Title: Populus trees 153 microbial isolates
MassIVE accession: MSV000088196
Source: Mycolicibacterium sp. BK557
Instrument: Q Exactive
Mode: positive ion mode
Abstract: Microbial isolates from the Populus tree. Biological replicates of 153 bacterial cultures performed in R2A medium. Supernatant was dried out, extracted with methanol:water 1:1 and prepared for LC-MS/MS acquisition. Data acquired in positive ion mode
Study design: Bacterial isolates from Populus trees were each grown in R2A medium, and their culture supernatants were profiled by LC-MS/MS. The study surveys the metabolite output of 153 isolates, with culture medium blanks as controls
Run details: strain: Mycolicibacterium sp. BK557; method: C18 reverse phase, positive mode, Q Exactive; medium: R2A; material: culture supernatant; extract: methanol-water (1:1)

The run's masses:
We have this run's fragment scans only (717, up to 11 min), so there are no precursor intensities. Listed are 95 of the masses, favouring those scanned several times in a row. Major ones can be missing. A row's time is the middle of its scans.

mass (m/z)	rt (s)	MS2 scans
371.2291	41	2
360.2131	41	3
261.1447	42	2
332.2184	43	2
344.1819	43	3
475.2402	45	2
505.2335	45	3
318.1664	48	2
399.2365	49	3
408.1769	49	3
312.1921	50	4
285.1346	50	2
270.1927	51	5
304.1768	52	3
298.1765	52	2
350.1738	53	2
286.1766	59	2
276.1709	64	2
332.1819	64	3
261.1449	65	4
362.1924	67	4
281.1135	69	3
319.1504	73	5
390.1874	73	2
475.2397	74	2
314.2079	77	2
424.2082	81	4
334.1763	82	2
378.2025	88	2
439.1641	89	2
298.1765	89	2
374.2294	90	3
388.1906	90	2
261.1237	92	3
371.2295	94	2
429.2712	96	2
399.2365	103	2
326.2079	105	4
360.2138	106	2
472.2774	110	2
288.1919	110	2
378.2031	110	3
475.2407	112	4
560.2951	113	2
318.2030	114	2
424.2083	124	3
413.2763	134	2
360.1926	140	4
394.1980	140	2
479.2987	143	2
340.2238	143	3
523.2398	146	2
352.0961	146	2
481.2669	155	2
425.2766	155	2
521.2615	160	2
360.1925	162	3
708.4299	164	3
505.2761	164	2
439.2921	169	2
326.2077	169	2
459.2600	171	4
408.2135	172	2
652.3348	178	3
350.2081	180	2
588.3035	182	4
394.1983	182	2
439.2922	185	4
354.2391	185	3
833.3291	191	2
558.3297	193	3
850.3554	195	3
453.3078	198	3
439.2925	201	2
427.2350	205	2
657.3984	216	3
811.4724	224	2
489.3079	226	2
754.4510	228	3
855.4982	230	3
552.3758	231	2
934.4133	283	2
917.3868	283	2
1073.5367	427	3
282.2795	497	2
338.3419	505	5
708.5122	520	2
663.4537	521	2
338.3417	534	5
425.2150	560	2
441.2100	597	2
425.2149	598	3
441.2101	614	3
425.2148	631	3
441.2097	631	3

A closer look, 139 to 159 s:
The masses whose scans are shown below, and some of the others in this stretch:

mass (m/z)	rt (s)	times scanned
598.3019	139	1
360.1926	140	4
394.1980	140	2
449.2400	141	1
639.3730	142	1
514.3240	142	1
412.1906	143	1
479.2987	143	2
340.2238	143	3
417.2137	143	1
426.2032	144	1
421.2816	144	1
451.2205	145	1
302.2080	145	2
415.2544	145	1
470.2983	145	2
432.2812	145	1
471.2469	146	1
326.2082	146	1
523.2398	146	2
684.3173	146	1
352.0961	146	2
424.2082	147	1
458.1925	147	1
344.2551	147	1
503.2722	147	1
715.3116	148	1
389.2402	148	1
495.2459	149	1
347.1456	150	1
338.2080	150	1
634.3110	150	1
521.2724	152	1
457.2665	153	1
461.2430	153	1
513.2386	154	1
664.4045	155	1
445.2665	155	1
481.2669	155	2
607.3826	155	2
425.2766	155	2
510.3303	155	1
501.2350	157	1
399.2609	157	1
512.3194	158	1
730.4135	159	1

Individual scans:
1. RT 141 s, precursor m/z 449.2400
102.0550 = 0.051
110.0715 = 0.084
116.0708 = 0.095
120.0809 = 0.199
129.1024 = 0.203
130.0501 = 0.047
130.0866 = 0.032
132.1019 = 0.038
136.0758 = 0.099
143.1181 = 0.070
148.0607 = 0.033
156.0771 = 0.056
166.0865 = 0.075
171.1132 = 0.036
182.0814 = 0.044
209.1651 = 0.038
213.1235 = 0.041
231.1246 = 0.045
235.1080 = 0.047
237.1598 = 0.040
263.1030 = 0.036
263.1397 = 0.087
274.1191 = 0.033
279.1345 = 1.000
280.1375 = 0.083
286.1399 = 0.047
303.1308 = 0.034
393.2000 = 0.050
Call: Likely formula C22H32N4O6 ([M+H]+, ion C22H33N4O6+). Estimated probability 0.98.
Fragment ions: 102.0550 = C4H8NO2+; 110.0715 = C5H8N3+; 116.0708 = C5H10NO2+; 130.0501 = C5H8NO3+; 136.0758 = C8H10NO+; 143.1181 = C7H15N2O+; 156.0771 = C6H10N3O2+; 166.0865 = C9H12NO2+; 182.0814 = C9H12NO3+; 213.1235 = C10H17N2O3+; 231.1246 = C12H15N4O+; 235.1080 = C12H15N2O3+; 263.1397 = C14H19N2O3+; 279.1345 = C14H19N2O4+; 286.1399 = C12H20N3O5+

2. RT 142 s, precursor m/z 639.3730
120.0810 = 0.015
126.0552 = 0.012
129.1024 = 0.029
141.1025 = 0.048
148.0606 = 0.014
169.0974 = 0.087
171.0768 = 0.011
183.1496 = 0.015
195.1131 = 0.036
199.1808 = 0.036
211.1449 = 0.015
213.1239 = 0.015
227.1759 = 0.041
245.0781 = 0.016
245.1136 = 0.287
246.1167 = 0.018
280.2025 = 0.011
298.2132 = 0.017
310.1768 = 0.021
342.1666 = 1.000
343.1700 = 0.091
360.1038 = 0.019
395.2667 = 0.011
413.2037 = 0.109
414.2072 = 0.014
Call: Likely formula C30H50N6O9 ([M+H]+, ion C30H51N6O9+). Estimated probability 0.97. Class: Polypeptides.
Fragment ions: 141.1025 = C7H13N2O+; 169.0974 = C8H13N2O2+; 227.1759 = C12H23N2O2+; 245.1136 = C10H17N2O5+; 342.1666 = C15H24N3O6+; 413.2037 = C18H29N4O7+

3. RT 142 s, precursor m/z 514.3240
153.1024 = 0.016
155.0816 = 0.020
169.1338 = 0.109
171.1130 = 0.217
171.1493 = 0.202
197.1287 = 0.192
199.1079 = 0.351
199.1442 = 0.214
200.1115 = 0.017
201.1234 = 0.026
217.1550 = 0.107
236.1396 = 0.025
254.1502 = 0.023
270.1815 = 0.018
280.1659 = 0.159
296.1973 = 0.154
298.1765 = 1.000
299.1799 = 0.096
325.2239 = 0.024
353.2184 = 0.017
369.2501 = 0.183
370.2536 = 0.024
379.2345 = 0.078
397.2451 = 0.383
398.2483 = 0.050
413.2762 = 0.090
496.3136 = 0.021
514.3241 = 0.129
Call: Likely formula C24H43N5O7 ([M+H]+, ion C24H44N5O7+). Estimated probability 1.00. Class: Polypeptides.
Possible structures for C24H43N5O7 [M+H]+ (probability): CC(C)C(NC(=O)C(NC(=O)C(NC(=O)C1CCCN1C(=O)C(N)C(C)O)C(C)C)C(C)C)C(=O)O (in silico) (11%); not listed (89%)
Fragment ions: 169.1338 = C9H17N2O+; 171.1130 = C8H15N2O2+; 171.1493 = C9H19N2O+; 197.1287 = C10H17N2O2+; 199.1079 = C9H15N2O3+; 199.1442 = C10H19N2O2+; 217.1550 = C10H21N2O3+; 280.1659 = C14H22N3O3+; 296.1973 = C15H26N3O3+; 298.1765 = C14H24N3O4+; 369.2501 = C18H33N4O4+; 379.2345 = C19H31N4O4+; 397.2451 = C19H33N4O5+; 413.2762 = C20H37N4O5+; 514.3241 = C24H44N5O7+ precursor

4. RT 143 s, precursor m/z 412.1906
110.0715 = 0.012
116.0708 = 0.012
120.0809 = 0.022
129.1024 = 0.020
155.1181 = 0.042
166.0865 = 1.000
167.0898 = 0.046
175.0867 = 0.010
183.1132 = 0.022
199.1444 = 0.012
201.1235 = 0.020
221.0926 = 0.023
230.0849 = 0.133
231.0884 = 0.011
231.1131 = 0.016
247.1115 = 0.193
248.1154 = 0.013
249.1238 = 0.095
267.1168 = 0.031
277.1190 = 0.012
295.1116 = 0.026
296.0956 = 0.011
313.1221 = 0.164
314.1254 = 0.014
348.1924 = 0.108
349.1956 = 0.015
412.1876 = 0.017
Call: Likely formula C19H29N3O5S ([M+H]+, ion C19H30N3O5S+). Estimated probability 0.99. Class: Polypeptides.
Possible structures for C19H29N3O5S [M+H]+ (probability): CC(C)C(N)C(=O)NC(CCS(C)=O)C(=O)NC(Cc1ccccc1)C(=O)O (in silico) (10%); not listed (90%)
Fragment ions: 155.1181 = C8H15N2O+; 166.0865 = C9H12NO2+; 230.0849 = C10H16NO3S+; 249.1238 = C13H17N2O3+; 313.1221 = C14H21N2O4S+ (loss of C5H9NO); 348.1924 = C18H26N3O4+ (loss of CH4OS); 412.1876 = C19H30N3O5S+ precursor

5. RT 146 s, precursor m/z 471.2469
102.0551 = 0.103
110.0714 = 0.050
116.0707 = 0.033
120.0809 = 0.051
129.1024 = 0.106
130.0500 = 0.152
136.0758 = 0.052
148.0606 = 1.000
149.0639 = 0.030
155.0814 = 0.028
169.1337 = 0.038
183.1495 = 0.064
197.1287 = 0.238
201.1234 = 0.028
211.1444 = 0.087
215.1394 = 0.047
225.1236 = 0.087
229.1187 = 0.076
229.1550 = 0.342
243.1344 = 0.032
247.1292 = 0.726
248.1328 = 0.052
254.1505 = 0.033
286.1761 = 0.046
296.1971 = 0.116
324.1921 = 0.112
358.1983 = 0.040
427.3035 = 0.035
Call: Likely formula C21H34N4O8 ([M+H]+, ion C21H35N4O8+). Estimated probability 0.96. Class: Polypeptides.
Fragment ions: 102.0551 = C4H8NO2+; 110.0714 = C5H8N3+; 130.0500 = C5H8NO3+; 136.0758 = C8H10NO+; 148.0606 = C5H10NO4+; 183.1495 = C10H19N2O+; 197.1287 = C10H17N2O2+; 211.1444 = C11H19N2O2+; 215.1394 = C10H19N2O3+; 225.1236 = C11H17N2O3+; 229.1187 = C10H17N2O4+; 229.1550 = C11H21N2O3+; 247.1292 = C10H19N2O5+; 286.1761 = C13H24N3O4+; 296.1971 = C15H26N3O3+; 324.1921 = C16H26N3O4+; 358.1983 = C16H28N3O6+

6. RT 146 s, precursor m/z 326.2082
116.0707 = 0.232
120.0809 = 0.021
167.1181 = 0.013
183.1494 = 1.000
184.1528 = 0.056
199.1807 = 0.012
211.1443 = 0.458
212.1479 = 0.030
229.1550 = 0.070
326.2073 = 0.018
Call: Likely formula C16H27N3O4 ([M+H]+, ion C16H28N3O4+). Estimated probability 0.99.
Possible structures for C16H27N3O4 [M+H]+ (probability): Pro-Ile-Pro, CCC(C)C(NC(=O)C1CCCN1)C(=O)N1CCCC1C(=O)O (47%); Pro-Leu-Pro, CC(C)CC(NC(=O)C1CCCN1)C(=O)N1CCCC1C(=O)O (14%); not listed (39%)
Fragment ions: 116.0707 = C5H10NO2+; 183.1494 = C10H19N2O+; 211.1443 = C11H19N2O2+; 229.1550 = C11H21N2O3+ (loss of C5H7NO); 326.2073 = C16H28N3O4+ precursor

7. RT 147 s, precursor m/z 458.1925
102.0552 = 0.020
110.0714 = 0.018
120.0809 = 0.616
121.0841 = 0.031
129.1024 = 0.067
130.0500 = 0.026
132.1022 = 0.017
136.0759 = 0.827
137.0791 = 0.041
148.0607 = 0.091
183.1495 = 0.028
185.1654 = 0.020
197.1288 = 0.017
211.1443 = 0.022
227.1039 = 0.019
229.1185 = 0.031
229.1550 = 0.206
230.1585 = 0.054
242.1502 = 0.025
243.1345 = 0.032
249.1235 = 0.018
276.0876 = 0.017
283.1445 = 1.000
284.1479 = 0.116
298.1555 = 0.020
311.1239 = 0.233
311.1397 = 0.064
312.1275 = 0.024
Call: Likely formula C23H27N3O7 ([M+H]+, ion C23H28N3O7+). Estimated probability 0.99.
Possible structures for C23H27N3O7 [M+H]+ (probability): Phe-Tyr-Glu, NC(Cc1ccccc1)C(=O)NC(Cc1ccc(O)cc1)C(=O)NC(CCC(=O)O)C(=O)O (44%); Tyr-Phe-Glu, NC(Cc1ccc(O)cc1)C(=O)NC(Cc1ccccc1)C(=O)NC(CCC(=O)O)C(=O)O (5%); not listed (51%)
Fragment ions: 136.0759 = C8H10NO+; 148.0607 = C5H10NO4+; 229.1550 = C11H21N2O3+; 283.1445 = C17H19N2O2+; 311.1239 = C14H19N2O6+; 311.1397 = C18H19N2O3+

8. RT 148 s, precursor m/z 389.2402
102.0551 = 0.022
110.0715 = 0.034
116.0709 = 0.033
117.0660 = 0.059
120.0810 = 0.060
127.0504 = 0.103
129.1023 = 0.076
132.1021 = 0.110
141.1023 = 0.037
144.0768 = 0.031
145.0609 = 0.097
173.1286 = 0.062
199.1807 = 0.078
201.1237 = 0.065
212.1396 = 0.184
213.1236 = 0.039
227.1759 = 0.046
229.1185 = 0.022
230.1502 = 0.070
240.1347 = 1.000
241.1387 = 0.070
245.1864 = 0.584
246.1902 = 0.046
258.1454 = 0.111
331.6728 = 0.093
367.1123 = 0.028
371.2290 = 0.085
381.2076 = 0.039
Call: Likely formula C17H32N4O6 ([M+H]+, ion C17H33N4O6+). Estimated probability 0.99.
Fragment ions: 117.0660 = C4H9N2O2+; 127.0504 = C5H7N2O2+; 132.1021 = C6H14NO2+; 145.0609 = C5H9N2O3+; 173.1286 = C8H17N2O2+; 199.1807 = C11H23N2O+; 201.1237 = C9H17N2O3+; 212.1396 = C10H18N3O2+; 227.1759 = C12H23N2O2+; 230.1502 = C10H20N3O3+; 240.1347 = C11H18N3O3+; 245.1864 = C12H25N2O3+; 258.1454 = C11H20N3O4+; 371.2290 = C17H31N4O5+ (loss of H2O)

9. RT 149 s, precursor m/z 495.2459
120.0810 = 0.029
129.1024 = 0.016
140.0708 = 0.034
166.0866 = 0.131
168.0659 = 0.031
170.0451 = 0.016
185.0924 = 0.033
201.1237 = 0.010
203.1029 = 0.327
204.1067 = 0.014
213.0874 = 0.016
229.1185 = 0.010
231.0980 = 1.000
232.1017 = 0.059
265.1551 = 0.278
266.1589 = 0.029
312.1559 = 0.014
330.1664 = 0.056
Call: Likely formula C23H34N4O8 ([M+H]+, ion C23H35N4O8+). Estimated probability 1.00.
Possible structures for C23H34N4O8 [M+H]+ (probability): CC(C)C(NC(=O)C(CCC(=O)O)NC(=O)C(N)C(C)O)C(=O)NC(Cc1ccccc1)C(=O)O (in silico) (17%); not listed (83%)
Fragment ions: 166.0866 = C9H12NO2+; 203.1029 = C8H15N2O4+; 231.0980 = C9H15N2O5+; 265.1551 = C14H21N2O3+; 330.1664 = C14H24N3O6+

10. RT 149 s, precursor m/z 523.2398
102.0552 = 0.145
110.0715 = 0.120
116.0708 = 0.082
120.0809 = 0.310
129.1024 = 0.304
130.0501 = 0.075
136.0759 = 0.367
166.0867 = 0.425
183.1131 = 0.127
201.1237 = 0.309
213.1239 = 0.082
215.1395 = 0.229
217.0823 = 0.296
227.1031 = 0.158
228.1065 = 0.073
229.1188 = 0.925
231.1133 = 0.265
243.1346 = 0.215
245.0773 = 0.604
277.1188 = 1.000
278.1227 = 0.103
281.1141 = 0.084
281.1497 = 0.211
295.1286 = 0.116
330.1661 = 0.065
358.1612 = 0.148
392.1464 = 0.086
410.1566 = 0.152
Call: Likely formula C24H34N4O9 ([M+H]+, ion C24H35N4O9+). Estimated probability 1.00.
Fragment ions: 102.0552 = C4H8NO2+; 110.0715 = C5H8N3+; 116.0708 = C5H10NO2+; 130.0501 = C5H8NO3+; 136.0759 = C8H10NO+; 166.0867 = C9H12NO2+; 183.1131 = C9H15N2O2+; 201.1237 = C9H17N2O3+; 213.1239 = C10H17N2O3+; 215.1395 = C10H19N2O3+; 217.0823 = C8H13N2O5+; 227.1031 = C10H15N2O4+; 229.1188 = C10H17N2O4+; 231.1133 = C13H15N2O2+; 243.1346 = C11H19N2O4+; 245.0773 = C9H13N2O6+; 277.1188 = C14H17N2O4+; 281.1141 = C13H17N2O5+; 281.1497 = C14H21N2O4+; 295.1286 = C14H19N2O5+; 330.1661 = C14H24N3O6+; 358.1612 = C15H24N3O7+; 392.1464 = C18H22N3O7+; 410.1566 = C18H24N3O8+

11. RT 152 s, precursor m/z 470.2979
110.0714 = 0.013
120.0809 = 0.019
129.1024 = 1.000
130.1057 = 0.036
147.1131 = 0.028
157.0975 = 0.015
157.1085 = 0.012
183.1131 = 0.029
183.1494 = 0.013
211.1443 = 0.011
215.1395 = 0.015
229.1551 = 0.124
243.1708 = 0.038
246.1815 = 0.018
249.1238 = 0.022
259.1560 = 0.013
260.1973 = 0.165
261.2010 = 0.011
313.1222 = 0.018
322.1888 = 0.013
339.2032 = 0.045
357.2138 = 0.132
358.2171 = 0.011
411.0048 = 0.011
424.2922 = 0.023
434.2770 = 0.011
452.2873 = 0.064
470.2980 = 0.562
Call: Ion formula C22H40N5O6+; adduct and structure open. Estimated probability 0.91.
Fragment ions: 229.1551 = C11H21N2O3+; 260.1973 = C12H26N3O3+; 339.2032 = C16H27N4O4+; 357.2138 = C16H29N4O5+; 452.2873 = C22H38N5O5+ (loss of H2O); 470.2980 = C22H40N5O6+ precursor

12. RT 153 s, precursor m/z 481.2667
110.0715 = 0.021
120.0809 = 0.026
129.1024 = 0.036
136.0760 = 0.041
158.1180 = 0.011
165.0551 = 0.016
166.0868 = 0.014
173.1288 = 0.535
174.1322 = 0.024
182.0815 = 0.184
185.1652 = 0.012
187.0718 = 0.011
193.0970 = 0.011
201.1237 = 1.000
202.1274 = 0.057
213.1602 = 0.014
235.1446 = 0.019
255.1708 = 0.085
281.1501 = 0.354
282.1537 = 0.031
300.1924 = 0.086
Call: Likely formula C23H36N4O7 ([M+H]+, ion C23H37N4O7+). Estimated probability 1.00. Class: Polypeptides.
Possible structures for C23H36N4O7 [M+H]+ (probability): CCC(C)C(NC(=O)C(N)CO)C(=O)NC(C(=O)NC(Cc1ccc(O)cc1)C(=O)O)C(C)C (in silico) (6%); CC(C)CC(NC(=O)C(N)CO)C(=O)NC(C(=O)NC(Cc1ccc(O)cc1)C(=O)O)C(C)C (in silico) (4%); not listed (90%)
Fragment ions: 136.0760 = C8H10NO+; 173.1288 = C8H17N2O2+; 182.0815 = C9H12NO3+; 201.1237 = C9H17N2O3+; 255.1708 = C13H23N2O3+; 281.1501 = C14H21N2O4+; 300.1924 = C14H26N3O4+

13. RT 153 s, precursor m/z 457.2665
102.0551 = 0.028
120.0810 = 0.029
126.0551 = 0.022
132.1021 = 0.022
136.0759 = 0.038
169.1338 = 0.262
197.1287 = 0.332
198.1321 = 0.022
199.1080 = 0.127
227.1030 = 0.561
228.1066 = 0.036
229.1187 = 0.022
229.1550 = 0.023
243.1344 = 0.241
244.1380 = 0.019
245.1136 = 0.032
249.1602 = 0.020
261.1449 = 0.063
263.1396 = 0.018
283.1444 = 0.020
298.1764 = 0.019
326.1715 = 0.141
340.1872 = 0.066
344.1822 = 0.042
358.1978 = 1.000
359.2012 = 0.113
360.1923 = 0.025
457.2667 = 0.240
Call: Likely formula C21H36N4O7 ([M+H]+, ion C21H37N4O7+). Estimated probability 0.99.
Fragment ions: 169.1338 = C9H17N2O+; 197.1287 = C10H17N2O2+; 199.1080 = C9H15N2O3+; 227.1030 = C10H15N2O4+; 243.1344 = C11H19N2O4+; 261.1449 = C11H21N2O5+; 326.1715 = C15H24N3O5+; 340.1872 = C16H26N3O5+; 344.1822 = C15H26N3O6+; 358.1978 = C16H28N3O6+ (loss of C5H9NO); 457.2667 = C21H37N4O7+ precursor

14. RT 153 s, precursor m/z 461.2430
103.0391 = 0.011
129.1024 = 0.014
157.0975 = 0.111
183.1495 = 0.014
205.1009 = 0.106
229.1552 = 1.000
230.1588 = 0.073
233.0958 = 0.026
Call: Ion formula C20H37N4O6S+; adduct and structure open. Estimated probability 0.99. Class: Carboxylic acids and derivatives.
Fragment ions: 157.0975 = C7H13N2O2+; 229.1552 = C11H21N2O3+

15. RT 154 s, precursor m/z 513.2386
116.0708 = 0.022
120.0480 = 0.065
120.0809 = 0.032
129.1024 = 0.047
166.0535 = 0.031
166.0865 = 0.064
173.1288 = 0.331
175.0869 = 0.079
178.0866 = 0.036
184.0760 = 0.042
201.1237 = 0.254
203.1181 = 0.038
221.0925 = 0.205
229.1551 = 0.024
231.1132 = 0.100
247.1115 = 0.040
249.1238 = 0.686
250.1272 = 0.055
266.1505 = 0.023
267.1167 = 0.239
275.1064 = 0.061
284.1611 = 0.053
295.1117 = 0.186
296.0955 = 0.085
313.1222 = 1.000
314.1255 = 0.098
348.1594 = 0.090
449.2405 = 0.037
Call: Likely formula C23H36N4O7S ([M+H]+, ion C23H37N4O7S+). Estimated probability 1.00. Class: Carboxylic acids and derivatives.
Fragment ions: 120.0480 = C4H10NOS+; 166.0865 = C9H12NO2+; 173.1288 = C8H17N2O2+; 175.0869 = C10H11N2O+; 201.1237 = C9H17N2O3+; 221.0925 = C11H13N2O3+; 231.1132 = C13H15N2O2+; 249.1238 = C13H17N2O3+; 284.1611 = C13H22N3O4+; 295.1117 = C14H19N2O3S+; 296.0955 = C14H18NO4S+; 313.1222 = C14H21N2O4S+

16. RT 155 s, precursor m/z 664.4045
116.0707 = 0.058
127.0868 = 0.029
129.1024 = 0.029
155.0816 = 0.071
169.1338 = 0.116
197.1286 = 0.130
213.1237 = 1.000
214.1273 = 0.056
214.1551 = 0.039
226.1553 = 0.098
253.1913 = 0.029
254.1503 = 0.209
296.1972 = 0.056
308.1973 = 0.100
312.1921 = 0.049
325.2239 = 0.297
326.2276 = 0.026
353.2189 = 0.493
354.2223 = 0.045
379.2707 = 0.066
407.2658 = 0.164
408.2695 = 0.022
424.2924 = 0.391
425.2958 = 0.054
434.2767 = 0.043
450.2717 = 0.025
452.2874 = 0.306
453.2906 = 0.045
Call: Likely formula C32H53N7O8 ([M+H]+, ion C32H54N7O8+). Estimated probability 0.97. Class: Polypeptides.
Fragment ions: 116.0707 = C5H10NO2+; 155.0816 = C7H11N2O2+; 169.1338 = C9H17N2O+; 197.1286 = C10H17N2O2+; 213.1237 = C10H17N2O3+; 226.1553 = C11H20N3O2+; 254.1503 = C12H20N3O3+; 296.1972 = C15H26N3O3+; 308.1973 = C16H26N3O3+; 325.2239 = C16H29N4O3+; 353.2189 = C17H29N4O4+; 452.2874 = C22H38N5O5+

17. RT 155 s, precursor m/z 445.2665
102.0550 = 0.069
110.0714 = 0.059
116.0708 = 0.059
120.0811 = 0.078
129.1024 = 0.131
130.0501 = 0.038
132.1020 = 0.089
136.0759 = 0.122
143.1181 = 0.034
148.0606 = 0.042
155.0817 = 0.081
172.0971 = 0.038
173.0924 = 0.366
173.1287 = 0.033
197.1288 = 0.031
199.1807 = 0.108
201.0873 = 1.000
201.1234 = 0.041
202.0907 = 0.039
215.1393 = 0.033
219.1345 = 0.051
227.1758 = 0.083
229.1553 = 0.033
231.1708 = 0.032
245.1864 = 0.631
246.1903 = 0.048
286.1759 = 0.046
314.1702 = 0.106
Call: Likely formula C20H36N4O7 ([M+H]+, ion C20H37N4O7+). Estimated probability 0.98. Class: Polypeptides.
Fragment ions: 102.0550 = C4H8NO2+; 110.0714 = C5H8N3+; 116.0708 = C5H10NO2+; 132.1020 = C6H14NO2+; 136.0759 = C8H10NO+; 148.0606 = C5H10NO4+; 155.0817 = C7H11N2O2+; 173.0924 = C7H13N2O3+; 199.1807 = C11H23N2O+; 201.0873 = C8H13N2O4+; 201.1234 = C9H17N2O3+; 219.1345 = C9H19N2O4+; 227.1758 = C12H23N2O2+; 245.1864 = C12H25N2O3+; 286.1759 = C13H24N3O4+; 314.1702 = C14H24N3O5+

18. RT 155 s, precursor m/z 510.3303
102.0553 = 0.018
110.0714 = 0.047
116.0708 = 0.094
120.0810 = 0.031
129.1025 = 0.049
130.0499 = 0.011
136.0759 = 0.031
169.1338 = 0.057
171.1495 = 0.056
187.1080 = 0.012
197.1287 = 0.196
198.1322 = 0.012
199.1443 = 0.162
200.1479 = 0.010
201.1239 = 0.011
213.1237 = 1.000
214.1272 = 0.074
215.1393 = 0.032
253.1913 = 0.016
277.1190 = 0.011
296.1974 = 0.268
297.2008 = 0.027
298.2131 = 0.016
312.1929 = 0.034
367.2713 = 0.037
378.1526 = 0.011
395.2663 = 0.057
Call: Likely formula C25H43N5O6 ([M+H]+, ion C25H44N5O6+). Estimated probability 1.00. Class: Polypeptides.
Possible structures for C25H43N5O6 [M+H]+ (probability): CC(C)C(N)C(=O)NC(C(=O)NC(C(=O)N1CCCC1C(=O)N1CCCC1C(=O)O)C(C)C)C(C)C (49%); CC(C)C(N)C(=O)NC(C(=O)N1CCCC1C(=O)NC(C(=O)N1CCCC1C(=O)O)C(C)C)C(C)C (3%); not listed (48%)
Fragment ions: 110.0714 = C5H8N3+; 116.0708 = C5H10NO2+; 169.1338 = C9H17N2O+; 171.1495 = C9H19N2O+; 197.1287 = C10H17N2O2+; 199.1443 = C10H19N2O2+; 213.1237 = C10H17N2O3+; 296.1974 = C15H26N3O3+; 395.2663 = C20H35N4O4+

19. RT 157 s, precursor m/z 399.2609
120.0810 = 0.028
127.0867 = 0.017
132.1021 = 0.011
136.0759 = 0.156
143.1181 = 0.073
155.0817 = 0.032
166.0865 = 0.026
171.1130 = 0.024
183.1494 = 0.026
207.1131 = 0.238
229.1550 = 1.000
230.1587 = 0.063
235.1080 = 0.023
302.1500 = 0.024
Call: Likely formula C19H34N4O5 ([M+H]+, ion C19H35N4O5+). Estimated probability 0.95. Class: Polypeptides.
Fragment ions: 136.0759 = C8H10NO+; 143.1181 = C7H15N2O+; 207.1131 = C11H15N2O2+; 229.1550 = C11H21N2O3+

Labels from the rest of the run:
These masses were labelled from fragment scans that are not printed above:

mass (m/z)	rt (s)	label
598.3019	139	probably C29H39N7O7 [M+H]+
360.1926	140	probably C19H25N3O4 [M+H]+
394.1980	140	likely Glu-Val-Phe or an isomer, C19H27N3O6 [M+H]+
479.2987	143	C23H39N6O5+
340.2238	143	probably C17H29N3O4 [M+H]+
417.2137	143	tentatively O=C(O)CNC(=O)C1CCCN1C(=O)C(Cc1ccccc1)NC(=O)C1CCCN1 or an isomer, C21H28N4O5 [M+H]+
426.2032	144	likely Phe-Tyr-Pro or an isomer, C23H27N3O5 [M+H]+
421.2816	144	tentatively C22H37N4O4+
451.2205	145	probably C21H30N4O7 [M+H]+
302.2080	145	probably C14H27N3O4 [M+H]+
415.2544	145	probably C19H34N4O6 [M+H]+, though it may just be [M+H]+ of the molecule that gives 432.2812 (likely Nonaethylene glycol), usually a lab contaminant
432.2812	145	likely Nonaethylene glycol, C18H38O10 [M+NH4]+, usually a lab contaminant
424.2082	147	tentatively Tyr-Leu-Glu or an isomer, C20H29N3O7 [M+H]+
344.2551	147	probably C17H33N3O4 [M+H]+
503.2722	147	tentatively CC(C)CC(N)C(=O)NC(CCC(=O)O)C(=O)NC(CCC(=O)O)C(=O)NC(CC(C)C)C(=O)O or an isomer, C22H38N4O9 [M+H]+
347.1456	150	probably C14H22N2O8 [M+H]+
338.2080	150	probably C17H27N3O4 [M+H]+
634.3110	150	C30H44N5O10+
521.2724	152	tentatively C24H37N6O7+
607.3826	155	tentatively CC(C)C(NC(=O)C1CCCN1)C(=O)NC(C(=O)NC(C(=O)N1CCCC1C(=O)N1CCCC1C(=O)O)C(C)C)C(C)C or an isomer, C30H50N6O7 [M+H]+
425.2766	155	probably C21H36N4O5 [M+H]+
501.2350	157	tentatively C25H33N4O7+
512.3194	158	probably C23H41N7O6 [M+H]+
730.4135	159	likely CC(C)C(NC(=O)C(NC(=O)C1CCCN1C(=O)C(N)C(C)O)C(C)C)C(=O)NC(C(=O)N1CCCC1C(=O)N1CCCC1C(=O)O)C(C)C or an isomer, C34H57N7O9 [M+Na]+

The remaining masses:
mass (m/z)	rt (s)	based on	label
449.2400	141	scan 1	probably C22H32N4O6 [M+H]+
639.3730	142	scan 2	probably C30H50N6O9 [M+H]+
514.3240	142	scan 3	probably C24H43N5O7 [M+H]+
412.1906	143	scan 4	probably C19H29N3O5S [M+H]+
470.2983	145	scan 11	C22H40N5O6+
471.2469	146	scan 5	probably C21H34N4O8 [M+H]+
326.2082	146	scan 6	probably C16H27N3O4 [M+H]+
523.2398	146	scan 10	probably C24H34N4O9 [M+H]+
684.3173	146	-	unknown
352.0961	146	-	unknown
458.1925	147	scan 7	probably C23H27N3O7 [M+H]+
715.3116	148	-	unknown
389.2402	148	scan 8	probably C17H32N4O6 [M+H]+
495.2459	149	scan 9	probably C23H34N4O8 [M+H]+
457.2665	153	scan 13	probably C21H36N4O7 [M+H]+
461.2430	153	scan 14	C20H37N4O6S+
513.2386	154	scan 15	probably C23H36N4O7S [M+H]+
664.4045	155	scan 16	probably C32H53N7O8 [M+H]+
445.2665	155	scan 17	probably C20H36N4O7 [M+H]+
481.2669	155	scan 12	probably C23H36N4O7 [M+H]+
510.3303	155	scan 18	probably C25H43N5O6 [M+H]+
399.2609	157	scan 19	probably C19H34N4O5 [M+H]+